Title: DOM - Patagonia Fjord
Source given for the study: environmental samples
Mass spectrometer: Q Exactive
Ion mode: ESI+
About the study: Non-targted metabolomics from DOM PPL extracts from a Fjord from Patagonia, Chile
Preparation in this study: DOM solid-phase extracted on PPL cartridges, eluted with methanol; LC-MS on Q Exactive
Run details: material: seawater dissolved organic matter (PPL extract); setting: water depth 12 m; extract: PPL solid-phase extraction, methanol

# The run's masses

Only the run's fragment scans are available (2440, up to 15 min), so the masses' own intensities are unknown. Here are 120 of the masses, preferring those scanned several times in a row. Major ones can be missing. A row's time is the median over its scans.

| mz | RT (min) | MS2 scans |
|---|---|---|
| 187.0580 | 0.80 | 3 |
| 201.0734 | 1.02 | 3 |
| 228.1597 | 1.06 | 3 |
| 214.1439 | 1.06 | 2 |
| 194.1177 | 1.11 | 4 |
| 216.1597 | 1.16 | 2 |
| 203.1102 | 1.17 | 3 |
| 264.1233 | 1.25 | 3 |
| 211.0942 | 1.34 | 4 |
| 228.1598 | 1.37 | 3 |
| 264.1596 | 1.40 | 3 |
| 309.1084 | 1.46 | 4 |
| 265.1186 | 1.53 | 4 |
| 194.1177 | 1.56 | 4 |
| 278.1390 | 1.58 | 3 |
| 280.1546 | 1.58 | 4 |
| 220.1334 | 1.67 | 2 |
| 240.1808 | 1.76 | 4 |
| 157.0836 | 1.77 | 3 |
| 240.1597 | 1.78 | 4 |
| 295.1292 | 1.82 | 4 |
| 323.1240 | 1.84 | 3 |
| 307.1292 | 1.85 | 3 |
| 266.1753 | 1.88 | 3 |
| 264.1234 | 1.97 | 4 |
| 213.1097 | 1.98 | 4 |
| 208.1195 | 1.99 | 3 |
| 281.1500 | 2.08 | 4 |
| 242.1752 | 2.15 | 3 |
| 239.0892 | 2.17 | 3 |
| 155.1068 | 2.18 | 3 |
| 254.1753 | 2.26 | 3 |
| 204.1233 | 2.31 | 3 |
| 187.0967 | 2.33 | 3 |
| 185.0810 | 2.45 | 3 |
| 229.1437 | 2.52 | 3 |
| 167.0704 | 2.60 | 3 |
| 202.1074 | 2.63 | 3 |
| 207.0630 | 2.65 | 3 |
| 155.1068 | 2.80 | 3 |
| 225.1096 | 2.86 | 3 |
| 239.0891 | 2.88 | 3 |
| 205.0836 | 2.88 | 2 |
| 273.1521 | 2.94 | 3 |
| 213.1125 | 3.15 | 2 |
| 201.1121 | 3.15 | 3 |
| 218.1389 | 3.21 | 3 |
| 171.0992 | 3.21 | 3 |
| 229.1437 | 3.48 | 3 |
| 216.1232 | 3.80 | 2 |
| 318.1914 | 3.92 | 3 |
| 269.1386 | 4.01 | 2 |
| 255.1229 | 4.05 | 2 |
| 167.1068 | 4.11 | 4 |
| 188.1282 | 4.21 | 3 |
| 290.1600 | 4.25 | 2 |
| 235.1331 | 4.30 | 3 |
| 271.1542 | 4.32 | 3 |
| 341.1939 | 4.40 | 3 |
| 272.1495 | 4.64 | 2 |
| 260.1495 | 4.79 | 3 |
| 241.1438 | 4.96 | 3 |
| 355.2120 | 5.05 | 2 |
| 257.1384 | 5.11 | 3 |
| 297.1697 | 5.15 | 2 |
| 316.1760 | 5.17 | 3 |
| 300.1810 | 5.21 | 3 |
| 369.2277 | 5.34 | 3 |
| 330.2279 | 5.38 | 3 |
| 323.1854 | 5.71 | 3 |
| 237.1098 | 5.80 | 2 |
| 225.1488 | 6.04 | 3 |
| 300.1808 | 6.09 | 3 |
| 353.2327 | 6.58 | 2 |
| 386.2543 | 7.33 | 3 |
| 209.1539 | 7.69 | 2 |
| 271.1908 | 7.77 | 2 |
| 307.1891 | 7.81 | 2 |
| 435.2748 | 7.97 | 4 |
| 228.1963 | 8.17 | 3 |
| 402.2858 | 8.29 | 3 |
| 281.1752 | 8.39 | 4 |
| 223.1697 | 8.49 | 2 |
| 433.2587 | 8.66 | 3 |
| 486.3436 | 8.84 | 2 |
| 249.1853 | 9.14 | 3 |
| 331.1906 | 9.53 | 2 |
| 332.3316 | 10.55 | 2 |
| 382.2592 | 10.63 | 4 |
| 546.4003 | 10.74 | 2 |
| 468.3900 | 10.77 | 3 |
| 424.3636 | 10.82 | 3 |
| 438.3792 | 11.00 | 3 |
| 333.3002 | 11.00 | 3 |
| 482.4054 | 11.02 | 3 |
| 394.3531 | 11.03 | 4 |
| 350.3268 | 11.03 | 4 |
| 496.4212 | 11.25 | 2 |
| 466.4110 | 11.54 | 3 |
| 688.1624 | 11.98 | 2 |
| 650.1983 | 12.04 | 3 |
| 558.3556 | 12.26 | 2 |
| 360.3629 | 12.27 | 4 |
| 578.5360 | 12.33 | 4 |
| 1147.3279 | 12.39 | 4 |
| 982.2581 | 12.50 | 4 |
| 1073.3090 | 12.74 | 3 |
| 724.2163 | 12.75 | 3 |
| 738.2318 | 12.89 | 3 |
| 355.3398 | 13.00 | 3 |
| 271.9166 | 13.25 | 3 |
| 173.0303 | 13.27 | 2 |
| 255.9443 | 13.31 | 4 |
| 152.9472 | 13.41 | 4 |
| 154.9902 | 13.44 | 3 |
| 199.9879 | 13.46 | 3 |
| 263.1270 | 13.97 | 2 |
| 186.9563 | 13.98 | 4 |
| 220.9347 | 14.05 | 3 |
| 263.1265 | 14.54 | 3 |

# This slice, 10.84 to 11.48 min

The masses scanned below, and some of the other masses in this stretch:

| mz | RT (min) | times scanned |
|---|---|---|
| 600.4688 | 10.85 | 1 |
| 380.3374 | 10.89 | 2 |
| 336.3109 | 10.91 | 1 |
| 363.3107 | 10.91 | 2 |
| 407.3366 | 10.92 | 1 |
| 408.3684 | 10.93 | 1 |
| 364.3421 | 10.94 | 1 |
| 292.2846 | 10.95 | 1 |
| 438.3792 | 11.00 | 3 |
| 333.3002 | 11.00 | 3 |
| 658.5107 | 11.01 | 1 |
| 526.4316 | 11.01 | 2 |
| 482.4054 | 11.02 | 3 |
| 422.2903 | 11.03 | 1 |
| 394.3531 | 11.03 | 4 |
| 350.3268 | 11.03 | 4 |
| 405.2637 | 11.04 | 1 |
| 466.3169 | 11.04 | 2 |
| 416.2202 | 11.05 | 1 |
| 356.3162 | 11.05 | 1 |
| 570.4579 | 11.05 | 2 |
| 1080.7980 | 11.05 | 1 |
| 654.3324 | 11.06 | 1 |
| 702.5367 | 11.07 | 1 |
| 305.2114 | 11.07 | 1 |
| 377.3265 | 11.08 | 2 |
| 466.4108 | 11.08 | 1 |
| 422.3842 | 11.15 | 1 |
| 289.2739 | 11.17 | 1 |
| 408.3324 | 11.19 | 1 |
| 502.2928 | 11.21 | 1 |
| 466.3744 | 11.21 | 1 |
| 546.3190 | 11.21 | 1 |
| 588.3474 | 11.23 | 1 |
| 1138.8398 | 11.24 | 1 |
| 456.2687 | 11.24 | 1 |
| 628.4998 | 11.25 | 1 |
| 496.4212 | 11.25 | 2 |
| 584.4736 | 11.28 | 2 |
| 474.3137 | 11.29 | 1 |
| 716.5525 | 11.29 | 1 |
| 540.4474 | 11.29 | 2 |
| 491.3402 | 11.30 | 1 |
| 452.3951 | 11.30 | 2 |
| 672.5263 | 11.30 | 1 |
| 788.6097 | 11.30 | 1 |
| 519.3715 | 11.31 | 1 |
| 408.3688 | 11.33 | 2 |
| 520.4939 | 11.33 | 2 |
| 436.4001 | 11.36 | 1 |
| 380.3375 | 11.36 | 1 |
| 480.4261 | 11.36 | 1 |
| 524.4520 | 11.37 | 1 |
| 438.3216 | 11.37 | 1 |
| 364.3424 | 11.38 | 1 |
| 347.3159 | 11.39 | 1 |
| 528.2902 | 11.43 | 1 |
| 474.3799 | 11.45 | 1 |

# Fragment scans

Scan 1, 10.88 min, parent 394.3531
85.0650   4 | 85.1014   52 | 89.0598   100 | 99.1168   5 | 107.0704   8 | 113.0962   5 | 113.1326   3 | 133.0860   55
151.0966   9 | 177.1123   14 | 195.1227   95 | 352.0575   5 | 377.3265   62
Likely formula C21H44O5 ([M+NH4]+, ion C21H48NO5+). (p = 0.99). Likely class: Organooxygen compounds.
Annotated peaks: m/z 85.0650 C5H9O+; m/z 85.1014 C6H13+; m/z 99.1168 C7H15+; m/z 107.0704 C4H11O3+; m/z 113.0962 C7H13O+; m/z 151.0966 C6H15O4+; m/z 195.1227 C8H19O5+; m/z 377.3265 C21H45O5+ (loss of NH3)
Candidates for C21H44O5 [M+NH4]+, with the chance of each: 0.39 2-[2-[2-(2-tridecoxyethoxy)ethoxy]ethoxy]ethanol, CCCCCCCCCCCCCOCCOCCOCCOCCO; 0.11 2-[2-[2-[2-(11-methyldodecoxy)ethoxy]ethoxy]ethoxy]ethanol, CC(C)CCCCCCCCCCOCCOCCOCCOCCO; 0.03 CCCCCCCCCC(C)CCOCCOCCOCCOCCO (in silico); 0.47 other

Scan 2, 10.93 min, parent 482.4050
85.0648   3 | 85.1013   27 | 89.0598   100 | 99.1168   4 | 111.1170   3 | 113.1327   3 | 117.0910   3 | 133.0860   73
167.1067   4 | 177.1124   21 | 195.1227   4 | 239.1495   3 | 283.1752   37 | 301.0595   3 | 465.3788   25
Likely formula C25H52O7 ([M+NH4]+, ion C25H56NO7+). (p = 0.97). Likely class: Organooxygen compounds.
Annotated peaks: m/z 85.1013 C6H13+; m/z 99.1168 C7H15+; m/z 283.1752 C12H27O7+; m/z 465.3788 C25H53O7+ (loss of NH3)

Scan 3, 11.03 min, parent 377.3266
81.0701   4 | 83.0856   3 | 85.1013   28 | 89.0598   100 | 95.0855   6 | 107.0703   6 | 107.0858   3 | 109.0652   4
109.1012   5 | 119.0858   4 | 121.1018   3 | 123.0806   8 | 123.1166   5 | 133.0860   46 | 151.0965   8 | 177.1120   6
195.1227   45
Elutes with scan 1, and together they fit one molecule, C21H44O5, as [M+NH4]+ there and [M+H]+ here. Tentatively 2-[2-[2-(2-tridecoxyethoxy)ethoxy]ethoxy]ethanol, CCCCCCCCCCCCCOCCOCCOCCOCCO or a related isomer (C21H44O5, [M+H]+). (p = 0.61). Likely class: Organooxygen compounds.
Annotated peaks: m/z 85.1013 C6H13+; m/z 95.0855 C7H11+; m/z 107.0703 C4H11O3+; m/z 109.1012 C8H13+; m/z 123.1166 C9H15+; m/z 151.0965 C6H15O4+; m/z 195.1227 C8H19O5+

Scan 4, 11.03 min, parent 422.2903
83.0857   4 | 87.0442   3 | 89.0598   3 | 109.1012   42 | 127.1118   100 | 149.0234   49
Ion formula probably C24H40NO5+. (p = 0.86).
Annotated peaks: m/z 83.0857 C6H11+; m/z 109.1012 C8H13+; m/z 127.1118 C8H15O+; m/z 149.0234 C8H5O3+

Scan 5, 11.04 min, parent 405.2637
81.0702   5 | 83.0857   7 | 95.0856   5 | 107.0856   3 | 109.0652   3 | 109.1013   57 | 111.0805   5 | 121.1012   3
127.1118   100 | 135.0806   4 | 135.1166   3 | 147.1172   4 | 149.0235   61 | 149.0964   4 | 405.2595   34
Likely formula C24H36O5 ([M+H]+, ion C24H37O5+). (p = 0.96). Likely class: Benzene and substituted derivatives.
Annotated peaks: m/z 81.0702 C6H9+; m/z 83.0857 C6H11+; m/z 95.0856 C7H11+; m/z 109.1013 C8H13+; m/z 111.0805 C7H11O+; m/z 127.1118 C8H15O+; m/z 149.0235 C8H5O3+; m/z 405.2595 C24H37O5+ precursor

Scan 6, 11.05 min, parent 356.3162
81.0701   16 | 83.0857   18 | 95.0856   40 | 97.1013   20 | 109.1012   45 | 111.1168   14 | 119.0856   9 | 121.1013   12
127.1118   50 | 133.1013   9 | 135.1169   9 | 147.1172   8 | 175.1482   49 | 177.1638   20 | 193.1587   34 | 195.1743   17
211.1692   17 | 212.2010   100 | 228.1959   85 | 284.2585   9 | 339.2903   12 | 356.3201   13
The ion is C21H42NO3+. (p = 0.94).
Annotated peaks: m/z 81.0701 C6H9+; m/z 83.0857 C6H11+; m/z 95.0856 C7H11+; m/z 97.1013 C7H13+; m/z 109.1012 C8H13+; m/z 111.1168 C8H15+; m/z 119.0856 C9H11+; m/z 127.1118 C8H15O+; m/z 135.1169 C10H15+; m/z 147.1172 C11H15+; m/z 175.1482 C13H19+; m/z 177.1638 C13H21+; m/z 193.1587 C13H21O+; m/z 195.1743 C13H23O+; m/z 211.1692 C13H23O2+; m/z 212.2010 C13H26NO+; m/z 228.1959 C13H26NO2+; m/z 284.2585 C17H34NO2+ (loss of C4H8O); m/z 339.2903 C21H39O3+ (loss of NH3); m/z 356.3201 C21H42NO3+ precursor

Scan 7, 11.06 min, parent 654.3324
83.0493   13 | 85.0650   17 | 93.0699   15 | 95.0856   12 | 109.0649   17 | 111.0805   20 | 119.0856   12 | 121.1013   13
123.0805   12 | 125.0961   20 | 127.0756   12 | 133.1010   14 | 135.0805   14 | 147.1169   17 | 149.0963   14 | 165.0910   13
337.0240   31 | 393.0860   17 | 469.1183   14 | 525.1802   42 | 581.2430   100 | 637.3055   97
Tentatively CC(C)(C)c1ccc(OP2(=O)OCC3(CO2)COP(=O)(Oc2ccc(C(C)(C)C)cc2C(C)(C)C)OC3)c(C(C)(C)C)c1 (C33H50O8P2, [M+NH4]+). This scan alone may not settle the call. (p = 0.60).
Annotated peaks: m/z 83.0493 C5H7O+; m/z 85.0650 C5H9O+; m/z 93.0699 C7H9+; m/z 95.0856 C7H11+; m/z 109.0649 C7H9O+; m/z 111.0805 C7H11O+; m/z 119.0856 C9H11+; m/z 125.0961 C8H13O+; m/z 127.0756 C7H11O2+; m/z 147.1169 C11H15+; m/z 165.0910 C10H13O2+; m/z 337.0240 C11H15O8P2+; m/z 393.0860 C15H23O8P2+; m/z 469.1183 C21H27O8P2+; m/z 525.1802 C25H35O8P2+; m/z 581.2430 C29H43O8P2+ (loss of C4H11N); m/z 637.3055 C33H51O8P2+ (loss of NH3)
Candidates for C33H50O8P2 [M+NH4]+, with the chance of each: 0.60 CC(C)(C)c1ccc(OP2(=O)OCC3(CO2)COP(=O)(Oc2ccc(C(C)(C)C)cc2C(C)(C)C)OC3)c(C(C)(C)C)c1; 0.40 other

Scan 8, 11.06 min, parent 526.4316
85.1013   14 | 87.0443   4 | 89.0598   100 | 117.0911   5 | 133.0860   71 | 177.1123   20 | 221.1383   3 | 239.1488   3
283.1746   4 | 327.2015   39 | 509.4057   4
Likely formula C27H56O8 ([M+NH4]+, ion C27H60NO8+). (p = 0.98). Likely class: Organooxygen compounds.
Annotated peaks: m/z 85.1013 C6H13+; m/z 117.0911 C6H13O2+; m/z 327.2015 C14H31O8+; m/z 509.4057 C27H57O8+ (loss of NH3)
Candidates for C27H56O8 [M+NH4]+, with the chance of each: 0.19 CCCCCCCCCCCCCOCCOCCOCCOCCOCCOCCOCCO; 0.10 CCCCCCCCCCCC(C)OCCOCCOCCOCCOCCOCCOCCO (in silico); 0.71 other

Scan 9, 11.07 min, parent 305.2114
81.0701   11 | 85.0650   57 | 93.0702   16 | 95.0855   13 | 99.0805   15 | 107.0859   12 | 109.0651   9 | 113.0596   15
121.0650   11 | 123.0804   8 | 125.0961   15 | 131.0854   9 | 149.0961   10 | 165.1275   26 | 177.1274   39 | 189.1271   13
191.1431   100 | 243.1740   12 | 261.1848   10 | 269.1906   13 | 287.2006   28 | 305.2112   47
The ion is C19H29O3+. (p = 1.00).
Annotated peaks: m/z 81.0701 C6H9+; m/z 85.0650 C5H9O+; m/z 93.0702 C7H9+; m/z 95.0855 C7H11+; m/z 99.0805 C6H11O+; m/z 107.0859 C8H11+; m/z 109.0651 C7H9O+; m/z 113.0596 C6H9O2+; m/z 121.0650 C8H9O+; m/z 125.0961 C8H13O+; m/z 131.0854 C10H11+; m/z 165.1275 C11H17O+; m/z 177.1274 C12H17O+; m/z 189.1271 C13H17O+; m/z 191.1431 C13H19O+; m/z 243.1740 C17H23O+ (loss of C2H6O2); m/z 261.1848 C17H25O2+ (loss of C2H4O); m/z 269.1906 C19H25O+ (loss of 2 H2O); m/z 287.2006 C19H27O2+ (loss of H2O); m/z 305.2112 C19H29O3+ precursor

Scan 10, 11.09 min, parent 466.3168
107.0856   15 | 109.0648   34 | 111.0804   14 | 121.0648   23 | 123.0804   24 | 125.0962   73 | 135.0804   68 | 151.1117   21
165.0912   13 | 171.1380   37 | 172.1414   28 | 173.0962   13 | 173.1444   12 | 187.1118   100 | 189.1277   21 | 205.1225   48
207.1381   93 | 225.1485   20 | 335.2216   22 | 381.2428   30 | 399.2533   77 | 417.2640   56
Likely formula C26H40O6 ([M+NH4]+, ion C26H44NO6+). (p = 0.91).
Annotated peaks: m/z 107.0856 C8H11+; m/z 109.0648 C7H9O+; m/z 111.0804 C7H11O+; m/z 121.0648 C8H9O+; m/z 125.0962 C8H13O+; m/z 151.1117 C10H15O+; m/z 165.0912 C10H13O2+; m/z 171.1380 C10H19O2+; m/z 173.0962 C12H13O+; m/z 187.1118 C13H15O+; m/z 189.1277 C13H17O+; m/z 205.1225 C13H17O2+; m/z 207.1381 C13H19O2+; m/z 225.1485 C13H21O3+; m/z 335.2216 C20H31O4+; m/z 381.2428 C25H33O3+; m/z 399.2533 C25H35O4+; m/z 417.2640 C25H37O5+

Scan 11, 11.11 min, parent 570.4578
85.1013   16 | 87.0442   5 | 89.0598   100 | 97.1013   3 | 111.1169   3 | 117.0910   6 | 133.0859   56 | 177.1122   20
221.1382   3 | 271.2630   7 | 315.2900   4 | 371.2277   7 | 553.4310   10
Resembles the [M+NH4]+ spectrum of Polidocanol (CCCCCCCCCCCCOCCOCCOCCOCCOCCOCCOCCOCCOCCO, m/z 600.4681); the precursor differs by -CH2O. Likely C29H60O9, observed as [M+NH4]+. The formula is firmer than the structure.
Annotated peaks: m/z 85.1013 C6H13+; m/z 87.0442 C4H7O2+; m/z 89.0598 C4H9O2+; m/z 97.1013 C7H13+; m/z 111.1169 C8H15+; m/z 117.0910 C6H13O2+; m/z 177.1122 C8H17O4+; m/z 221.1382 C10H21O5+; m/z 271.2630 C17H35O2+; m/z 371.2277 C16H35O9+; m/z 553.4310 C29H61O9+ (loss of NH3)

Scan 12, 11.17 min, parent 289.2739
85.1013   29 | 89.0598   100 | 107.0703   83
Likely formula C17H36O3 ([M+H]+, ion C17H37O3+). (p = 0.97).
Annotated peaks: m/z 85.1013 C6H13+; m/z 107.0703 C4H11O3+
Candidates for C17H36O3 [M+H]+, with the chance of each: 0.39 2-(2-tridecoxyethoxy)ethanol, CCCCCCCCCCCCCOCCOCCO; 0.04 2-[2-(11-methyldodecoxy)ethoxy]ethanol, CC(C)CCCCCCCCCCOCCOCCO; 0.57 other

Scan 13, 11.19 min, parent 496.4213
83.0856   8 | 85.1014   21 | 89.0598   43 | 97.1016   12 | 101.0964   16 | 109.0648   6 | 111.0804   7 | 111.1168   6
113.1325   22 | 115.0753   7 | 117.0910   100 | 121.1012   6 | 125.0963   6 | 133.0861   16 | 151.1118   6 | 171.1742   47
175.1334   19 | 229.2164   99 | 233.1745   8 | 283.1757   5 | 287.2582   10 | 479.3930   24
Likely formula C26H54O7 ([M+NH4]+, ion C26H58NO7+). (p = 0.94). Likely class: Organooxygen compounds.
Annotated peaks: m/z 83.0856 C6H11+; m/z 85.1014 C6H13+; m/z 97.1016 C7H13+; m/z 101.0964 C6H13O+; m/z 109.0648 C7H9O+; m/z 111.0804 C7H11O+; m/z 111.1168 C8H15+; m/z 113.1325 C8H17+; m/z 115.0753 C6H11O2+; m/z 117.0910 C6H13O2+; m/z 125.0963 C8H13O+; m/z 151.1118 C10H15O+; m/z 171.1742 C11H23O+; m/z 175.1334 C9H19O3+; m/z 229.2164 C14H29O2+; m/z 233.1745 C12H25O4+; m/z 283.1757 C12H27O7+; m/z 479.3930 C26H55O7+ (loss of NH3)
Candidates for C26H54O7 [M+NH4]+, with the chance of each: 0.14 CCCCCCCCOCC(C)OCC(C)OCC(C)OCC(C)OCC(C)OCC(C)O (in silico); 0.07 CCCCCCCCOC(C)COC(C)COC(C)COC(C)COC(C)COC(C)CO; 0.79 other

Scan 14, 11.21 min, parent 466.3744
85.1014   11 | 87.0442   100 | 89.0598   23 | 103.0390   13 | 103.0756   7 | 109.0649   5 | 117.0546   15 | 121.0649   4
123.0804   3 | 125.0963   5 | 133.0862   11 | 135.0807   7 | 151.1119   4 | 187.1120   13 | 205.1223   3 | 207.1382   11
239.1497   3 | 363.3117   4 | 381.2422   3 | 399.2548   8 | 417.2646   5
Likely formula C24H48O7 ([M+NH4]+, ion C24H52NO7+). (p = 0.96).
Annotated peaks: m/z 85.1014 C6H13+; m/z 87.0442 C4H7O2+; m/z 103.0390 C4H7O3+; m/z 103.0756 C5H11O2+; m/z 109.0649 C7H9O+; m/z 117.0546 C5H9O3+; m/z 125.0963 C8H13O+; m/z 187.1120 C13H15O+; m/z 207.1382 C13H19O2+
Candidates for C24H48O7 [M+NH4]+, with the chance of each: 0.10 CCCCCCCCCCCCOCCOCCOCCOCCOCCC(=O)OC; 0.05 CCCCCCCCCCCCOCCOCCOCCOCCOCCOC(C)=O; 0.85 other

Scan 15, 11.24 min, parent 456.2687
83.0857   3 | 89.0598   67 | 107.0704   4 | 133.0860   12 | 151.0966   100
Low-mass fragments fit 151.0966 C6H15O4+, 89.0598 C4H9O2+.

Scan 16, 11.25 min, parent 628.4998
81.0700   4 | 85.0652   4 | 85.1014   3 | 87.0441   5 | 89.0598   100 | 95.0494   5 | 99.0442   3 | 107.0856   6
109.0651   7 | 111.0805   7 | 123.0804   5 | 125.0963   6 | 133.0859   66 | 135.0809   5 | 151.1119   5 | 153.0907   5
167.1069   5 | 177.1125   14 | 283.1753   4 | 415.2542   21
Tentatively CCCCCCCCCCCCCCOCCOCCOCCOCCOCCOCCOCCOCCOCCO or a related isomer (C32H66O10, [M+NH4]+). (p = 0.62). Likely class: Organooxygen compounds.
Annotated peaks: m/z 85.0652 C5H9O+; m/z 87.0441 C4H7O2+; m/z 89.0598 C4H9O2+; m/z 95.0494 C6H7O+; m/z 107.0856 C8H11+; m/z 109.0651 C7H9O+; m/z 111.0805 C7H11O+; m/z 125.0963 C8H13O+; m/z 151.1119 C10H15O+; m/z 153.0907 C9H13O2+; m/z 167.1069 C10H15O2+; m/z 177.1125 C8H17O4+; m/z 415.2542 C18H39O10+

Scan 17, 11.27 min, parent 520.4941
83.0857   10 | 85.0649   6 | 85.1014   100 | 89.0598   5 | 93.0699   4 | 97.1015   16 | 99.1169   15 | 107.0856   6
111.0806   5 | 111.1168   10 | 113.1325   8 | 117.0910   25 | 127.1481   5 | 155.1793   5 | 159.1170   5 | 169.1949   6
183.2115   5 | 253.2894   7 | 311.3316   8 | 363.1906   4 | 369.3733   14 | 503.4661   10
Low-mass fragments fit 169.1949 C12H25+, 117.0910 C6H13O2+, 113.1325 C8H17+, 111.1168 C8H15+, 111.0806 C7H11O+, 107.0856 C8H11+, 99.1169 C7H15+, 97.1015 C7H13+, 85.1014 C6H13+, 85.0649 C5H9O+, 83.0857 C6H11+.

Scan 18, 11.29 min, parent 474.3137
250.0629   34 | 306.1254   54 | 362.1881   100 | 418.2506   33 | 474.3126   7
Ion formula probably C28H45NO3P+. (p = 0.72). Likely class: Benzene and substituted derivatives.
Annotated peaks: m/z 250.0629 C12H13NO3P+; m/z 306.1254 C16H21NO3P+; m/z 362.1881 C20H29NO3P+; m/z 418.2506 C24H37NO3P+ (loss of C4H8); m/z 474.3126 C28H45NO3P+ precursor
Candidates for C28H44NO3P [M+H]+, with the chance of each: 0.18 CC(C)(C)c1ccc(OP(N)(=O)Oc2ccc(C(C)(C)C)cc2C(C)(C)C)c(C(C)(C)C)c1 (in silico); 0.82 other

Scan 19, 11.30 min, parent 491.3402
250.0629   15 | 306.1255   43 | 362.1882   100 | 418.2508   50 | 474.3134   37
Ion formula probably C28H48N2O3P+. This ion alone may not settle the call. (p = 0.71).
Annotated peaks: m/z 250.0629 C12H13NO3P+; m/z 306.1255 C16H21NO3P+; m/z 362.1882 C20H29NO3P+; m/z 418.2508 C24H37NO3P+ (loss of C4H11N); m/z 474.3134 C28H45NO3P+ (loss of NH3)

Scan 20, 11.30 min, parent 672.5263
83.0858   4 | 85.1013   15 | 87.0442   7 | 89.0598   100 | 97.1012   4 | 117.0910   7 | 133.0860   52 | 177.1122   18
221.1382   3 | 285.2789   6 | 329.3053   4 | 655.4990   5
Likely formula C34H70O11 ([M+NH4]+, ion C34H74NO11+). (p = 0.89). Likely class: Organooxygen compounds.
Annotated peaks: m/z 83.0858 C6H11+; m/z 85.1013 C6H13+; m/z 87.0442 C4H7O2+; m/z 89.0598 C4H9O2+; m/z 97.1012 C7H13+; m/z 117.0910 C6H13O2+; m/z 177.1122 C8H17O4+; m/z 285.2789 C18H37O2+; m/z 655.4990 C34H71O11+ (loss of NH3)
Candidates for C34H70O11 [M+NH4]+, with the chance of each: 0.28 CCCCCCCCCCCCCCOCCOCCOCCOCCOCCOCCOCCOCCOCCOCCO; 0.05 CCCCCCCCCCCCC(C)OCCOCCOCCOCCOCCOCCOCCOCCOCCOCCO (in silico); 0.67 other

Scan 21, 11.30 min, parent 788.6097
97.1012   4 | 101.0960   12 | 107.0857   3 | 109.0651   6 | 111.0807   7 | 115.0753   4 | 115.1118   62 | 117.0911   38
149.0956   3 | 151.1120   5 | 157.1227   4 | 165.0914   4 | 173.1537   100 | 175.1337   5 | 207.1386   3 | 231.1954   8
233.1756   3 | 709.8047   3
Likely formula C40H82O13 ([M+NH4]+, ion C40H86NO13+). (p = 0.86). Likely class: Organooxygen compounds.
Annotated peaks: m/z 97.1012 C7H13+; m/z 101.0960 C6H13O+; m/z 109.0651 C7H9O+; m/z 111.0807 C7H11O+; m/z 115.1118 C7H15O+; m/z 117.0911 C6H13O2+; m/z 151.1120 C10H15O+; m/z 173.1537 C10H21O2+; m/z 175.1337 C9H19O3+; m/z 231.1954 C13H27O3+
Candidates for C40H82O13 [M+NH4]+, with the chance of each: 0.49 CCCCOCC(C)OCC(C)OCC(C)OCC(C)OCC(C)OCC(C)OCC(C)OCC(C)OCC(C)OCC(C)OCC(C)OCC(C)O; 0.15 CCCCOC(C)COC(C)COC(C)COC(C)COC(C)COC(C)COC(C)COC(C)COC(C)COC(C)COC(C)COC(C)CO; 0.36 other

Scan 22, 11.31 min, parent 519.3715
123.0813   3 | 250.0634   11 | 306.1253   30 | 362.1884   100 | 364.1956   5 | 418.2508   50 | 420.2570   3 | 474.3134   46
Ranked ion formulas (unconfirmed): C30H52N2O3P+ 0.09. Neutral losses: C2H7N to 474.3134.

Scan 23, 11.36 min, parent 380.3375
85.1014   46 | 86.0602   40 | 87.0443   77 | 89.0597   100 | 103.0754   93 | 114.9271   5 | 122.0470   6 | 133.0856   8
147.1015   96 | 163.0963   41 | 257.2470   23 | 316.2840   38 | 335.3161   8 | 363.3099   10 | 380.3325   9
The ion is C20H46NO5+. (p = 0.98). Likely class: Organooxygen compounds.
Annotated peaks: m/z 85.1014 C6H13+; m/z 87.0443 C4H7O2+; m/z 103.0754 C5H11O2+; m/z 147.1015 C7H15O3+; m/z 163.0963 C7H15O4+; m/z 316.2840 C18H38NO3+; m/z 363.3099 C20H43O5+ (loss of NH3)

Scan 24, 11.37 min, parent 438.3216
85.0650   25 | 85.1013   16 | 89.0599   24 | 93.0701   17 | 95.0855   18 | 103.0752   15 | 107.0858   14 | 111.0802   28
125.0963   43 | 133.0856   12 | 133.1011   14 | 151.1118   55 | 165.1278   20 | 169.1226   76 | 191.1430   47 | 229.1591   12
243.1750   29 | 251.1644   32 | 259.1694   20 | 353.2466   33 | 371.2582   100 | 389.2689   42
Ion formula probably C25H44NO5+. (p = 0.90).
Annotated peaks: m/z 85.0650 C5H9O+; m/z 85.1013 C6H13+; m/z 93.0701 C7H9+; m/z 95.0855 C7H11+; m/z 103.0752 C5H11O2+; m/z 107.0858 C8H11+; m/z 111.0802 C7H11O+; m/z 125.0963 C8H13O+; m/z 151.1118 C10H15O+; m/z 165.1278 C11H17O+; m/z 169.1226 C10H17O2+; m/z 191.1430 C13H19O+; m/z 229.1591 C16H21O+; m/z 251.1644 C15H23O3+; m/z 353.2466 C24H33O2+; m/z 371.2582 C24H35O3+; m/z 389.2689 C24H37O4+

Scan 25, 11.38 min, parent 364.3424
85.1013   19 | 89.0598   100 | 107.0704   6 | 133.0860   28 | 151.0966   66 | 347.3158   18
Tentatively 2-[2-(2-tetradecoxyethoxy)ethoxy]ethanol, CCCCCCCCCCCCCCOCCOCCOCCO or a related isomer (C20H42O4, [M+NH4]+). (p = 0.61). Likely class: Organooxygen compounds.
Annotated peaks: m/z 85.1013 C6H13+; m/z 107.0704 C4H11O3+; m/z 151.0966 C6H15O4+; m/z 347.3158 C20H43O4+ (loss of NH3)

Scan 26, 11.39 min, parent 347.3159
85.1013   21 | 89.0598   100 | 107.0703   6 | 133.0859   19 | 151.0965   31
Appears at about the same time as scan 25, and together they fit one molecule, C20H42O4, as [M+NH4]+ there and [M+H]+ here. So this ion is probably C20H43O4+.
Annotated peaks: m/z 85.1013 C6H13+; m/z 107.0703 C4H11O3+; m/z 151.0965 C6H15O4+

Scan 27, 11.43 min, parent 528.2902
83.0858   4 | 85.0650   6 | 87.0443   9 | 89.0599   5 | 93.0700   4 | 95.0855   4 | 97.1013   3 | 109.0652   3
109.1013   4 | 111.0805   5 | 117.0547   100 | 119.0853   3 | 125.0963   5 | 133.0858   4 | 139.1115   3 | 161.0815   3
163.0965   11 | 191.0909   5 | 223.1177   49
Low-mass fragments fit 163.0965 C7H15O4+, 117.0547 C5H9O3+, 111.0805 C7H11O+, 89.0599 C4H9O2+, 87.0443 C4H7O2+, 85.0650 C5H9O+.

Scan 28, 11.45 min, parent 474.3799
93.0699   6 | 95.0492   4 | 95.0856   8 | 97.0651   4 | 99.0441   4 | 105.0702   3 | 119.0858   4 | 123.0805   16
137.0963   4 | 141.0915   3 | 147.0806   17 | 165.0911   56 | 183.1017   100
Ion formula probably C26H52NO6+. This ion alone may not settle the call. (p = 0.61).
Annotated peaks: m/z 93.0699 C7H9+; m/z 95.0856 C7H11+; m/z 97.0651 C6H9O+; m/z 99.0441 C5H7O2+; m/z 119.0858 C9H11+; m/z 137.0963 C9H13O+; m/z 147.0806 C10H11O+; m/z 165.0911 C10H13O2+; m/z 183.1017 C10H15O3+

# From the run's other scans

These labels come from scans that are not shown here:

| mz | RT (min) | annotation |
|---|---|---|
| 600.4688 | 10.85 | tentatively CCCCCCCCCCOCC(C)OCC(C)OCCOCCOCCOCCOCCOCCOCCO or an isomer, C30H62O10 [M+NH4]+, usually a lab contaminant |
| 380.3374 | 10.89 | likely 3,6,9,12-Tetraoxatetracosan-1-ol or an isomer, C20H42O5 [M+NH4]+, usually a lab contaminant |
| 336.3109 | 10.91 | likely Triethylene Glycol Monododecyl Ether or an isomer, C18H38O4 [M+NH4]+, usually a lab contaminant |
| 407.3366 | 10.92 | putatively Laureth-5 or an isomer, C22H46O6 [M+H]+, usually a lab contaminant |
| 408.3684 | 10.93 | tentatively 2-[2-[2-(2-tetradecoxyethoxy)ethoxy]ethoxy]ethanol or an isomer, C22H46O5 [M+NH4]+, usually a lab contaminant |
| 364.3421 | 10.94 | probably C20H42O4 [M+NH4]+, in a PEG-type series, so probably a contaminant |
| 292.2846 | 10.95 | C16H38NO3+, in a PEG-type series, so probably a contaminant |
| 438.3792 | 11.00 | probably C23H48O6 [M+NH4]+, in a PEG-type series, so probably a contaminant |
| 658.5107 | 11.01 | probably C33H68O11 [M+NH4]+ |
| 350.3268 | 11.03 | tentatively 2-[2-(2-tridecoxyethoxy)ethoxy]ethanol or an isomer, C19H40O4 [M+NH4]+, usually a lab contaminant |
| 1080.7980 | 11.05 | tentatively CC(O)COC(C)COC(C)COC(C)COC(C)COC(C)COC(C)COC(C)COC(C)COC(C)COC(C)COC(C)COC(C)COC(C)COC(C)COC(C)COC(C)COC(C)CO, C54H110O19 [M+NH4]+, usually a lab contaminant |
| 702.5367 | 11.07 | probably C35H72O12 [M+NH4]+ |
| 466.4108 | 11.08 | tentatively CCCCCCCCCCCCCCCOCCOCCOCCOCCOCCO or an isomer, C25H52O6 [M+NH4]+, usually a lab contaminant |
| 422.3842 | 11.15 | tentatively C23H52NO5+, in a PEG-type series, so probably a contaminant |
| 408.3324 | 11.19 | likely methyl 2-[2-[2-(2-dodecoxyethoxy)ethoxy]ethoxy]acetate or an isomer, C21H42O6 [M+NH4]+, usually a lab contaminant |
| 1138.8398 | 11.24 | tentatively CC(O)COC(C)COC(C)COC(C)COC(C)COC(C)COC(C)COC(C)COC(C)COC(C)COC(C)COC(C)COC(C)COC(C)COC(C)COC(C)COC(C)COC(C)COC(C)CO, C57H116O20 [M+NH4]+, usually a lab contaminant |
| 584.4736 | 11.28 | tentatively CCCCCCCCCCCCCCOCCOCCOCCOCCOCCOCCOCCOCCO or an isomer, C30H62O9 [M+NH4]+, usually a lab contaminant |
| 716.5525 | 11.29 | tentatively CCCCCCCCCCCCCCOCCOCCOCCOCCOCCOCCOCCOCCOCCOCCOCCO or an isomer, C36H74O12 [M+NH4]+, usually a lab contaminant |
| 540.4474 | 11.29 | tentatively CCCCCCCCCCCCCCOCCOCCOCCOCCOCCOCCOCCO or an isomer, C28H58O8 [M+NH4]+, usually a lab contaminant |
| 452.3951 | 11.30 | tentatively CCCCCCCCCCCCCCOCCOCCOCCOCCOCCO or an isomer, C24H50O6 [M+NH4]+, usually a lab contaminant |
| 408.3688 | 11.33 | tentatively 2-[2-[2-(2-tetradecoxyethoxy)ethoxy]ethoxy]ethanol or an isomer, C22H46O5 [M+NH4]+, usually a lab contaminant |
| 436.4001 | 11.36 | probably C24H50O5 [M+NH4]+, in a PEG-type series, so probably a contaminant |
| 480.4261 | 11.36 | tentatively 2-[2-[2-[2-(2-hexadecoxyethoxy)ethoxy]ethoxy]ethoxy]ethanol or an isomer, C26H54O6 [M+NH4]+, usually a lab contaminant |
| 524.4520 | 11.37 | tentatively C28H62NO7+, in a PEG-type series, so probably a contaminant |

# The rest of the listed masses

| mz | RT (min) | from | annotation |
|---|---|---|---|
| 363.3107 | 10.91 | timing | probably [M+H]+ of the molecule that gives 380.3374 (likely 3,6,9,12-Tetraoxatetracosan-1-ol or an isomer), usually a lab contaminant |
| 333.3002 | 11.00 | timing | probably [M+H]+ of the molecule that gives 350.3268 (tentatively 2-[2-(2-tridecoxyethoxy)ethoxy]ethanol or an isomer), usually a lab contaminant |
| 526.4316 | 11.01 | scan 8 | probably C27H56O8 [M+NH4]+, in a PEG-type series, so probably a contaminant |
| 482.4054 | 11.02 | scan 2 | probably C25H52O7 [M+NH4]+, in a PEG-type series, so probably a contaminant |
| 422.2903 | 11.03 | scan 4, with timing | probably [M+NH4]+ of the molecule that gives 405.2637 (C24H36O5) |
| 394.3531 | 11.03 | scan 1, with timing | probably [M+NH4]+ of the molecule that gives 377.3265 (C21H44O5), usually a lab contaminant |
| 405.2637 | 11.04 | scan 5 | probably C24H36O5 [M+H]+ |
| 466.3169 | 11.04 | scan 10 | probably C26H40O6 [M+NH4]+ |
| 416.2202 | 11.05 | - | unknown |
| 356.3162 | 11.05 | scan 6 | C21H42NO3+ |
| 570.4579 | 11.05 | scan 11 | probably C29H60O9 [M+NH4]+, in a PEG-type series, so probably a contaminant |
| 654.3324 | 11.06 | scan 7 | tentatively CC(C)(C)c1ccc(OP2(=O)OCC3(CO2)COP(=O)(Oc2ccc(C(C)(C)C)cc2C(C)(C)C)OC3)c(C(C)(C)C)c1, C33H50O8P2 [M+NH4]+, usually a lab contaminant |
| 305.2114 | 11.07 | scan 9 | C19H29O3+ |
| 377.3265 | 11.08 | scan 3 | tentatively 2-[2-[2-(2-tridecoxyethoxy)ethoxy]ethoxy]ethanol or an isomer, C21H44O5 [M+H]+, usually a lab contaminant |
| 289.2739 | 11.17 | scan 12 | probably C17H36O3 [M+H]+ |
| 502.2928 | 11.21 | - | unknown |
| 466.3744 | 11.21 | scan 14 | probably C24H48O7 [M+NH4]+ |
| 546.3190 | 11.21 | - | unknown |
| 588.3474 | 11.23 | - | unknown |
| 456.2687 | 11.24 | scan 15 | unknown |
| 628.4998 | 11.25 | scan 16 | tentatively CCCCCCCCCCCCCCOCCOCCOCCOCCOCCOCCOCCOCCOCCO or an isomer, C32H66O10 [M+NH4]+, usually a lab contaminant |
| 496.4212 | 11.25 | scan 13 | probably C26H54O7 [M+NH4]+, in a PEG-type series, so probably a contaminant |
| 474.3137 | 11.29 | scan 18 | tentatively C28H45NO3P+ |
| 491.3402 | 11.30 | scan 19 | tentatively C28H48N2O3P+ |
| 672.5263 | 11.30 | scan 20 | probably C34H70O11 [M+NH4]+, in a PEG-type series, so probably a contaminant |
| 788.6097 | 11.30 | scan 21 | probably C40H82O13 [M+NH4]+, in a PEG-type series, so probably a contaminant |
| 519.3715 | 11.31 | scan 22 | unknown |
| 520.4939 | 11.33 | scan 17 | unknown |
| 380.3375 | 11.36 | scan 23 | C20H46NO5+, in a PEG-type series, so probably a contaminant |
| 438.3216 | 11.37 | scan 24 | tentatively C25H44NO5+ |
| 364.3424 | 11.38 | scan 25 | tentatively 2-[2-(2-tetradecoxyethoxy)ethoxy]ethanol or an isomer, C20H42O4 [M+NH4]+, usually a lab contaminant |
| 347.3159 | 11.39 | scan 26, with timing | probably [M+H]+ of the molecule that gives 364.3424 (tentatively 2-[2-(2-tetradecoxyethoxy)ethoxy]ethanol or an isomer), usually a lab contaminant |
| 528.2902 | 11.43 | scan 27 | unknown |
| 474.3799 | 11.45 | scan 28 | tentatively C26H52NO6+ |

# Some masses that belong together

- At 10.89 min, 2 masses probably come from one molecule, likely 3,6,9,12-Tetraoxatetracosan-1-ol or an isomer (C20H42O5), usually a lab contaminant: 380.3374 [M+NH4]+ and 363.3107 [M+H]+.
- At 11.03 min, 2 masses probably come from one molecule, tentatively 2-[2-(2-tridecoxyethoxy)ethoxy]ethanol or an isomer (C19H40O4), usually a lab contaminant: 350.3268 [M+NH4]+ and 333.3002 [M+H]+.
- At 11.04 min, 2 masses probably come from one molecule, C24H36O5: 405.2637 [M+H]+ and 422.2903 [M+NH4]+.
- At 11.08 min, 2 masses probably come from one molecule, tentatively 2-[2-[2-(2-tridecoxyethoxy)ethoxy]ethoxy]ethanol or an isomer (C21H44O5), usually a lab contaminant: 377.3265 [M+H]+ and 394.3531 [M+NH4]+.
- At 11.38 min, 2 masses probably come from one molecule, tentatively 2-[2-(2-tetradecoxyethoxy)ethoxy]ethanol or an isomer (C20H42O4), usually a lab contaminant: 364.3424 [M+NH4]+ and 347.3159 [M+H]+.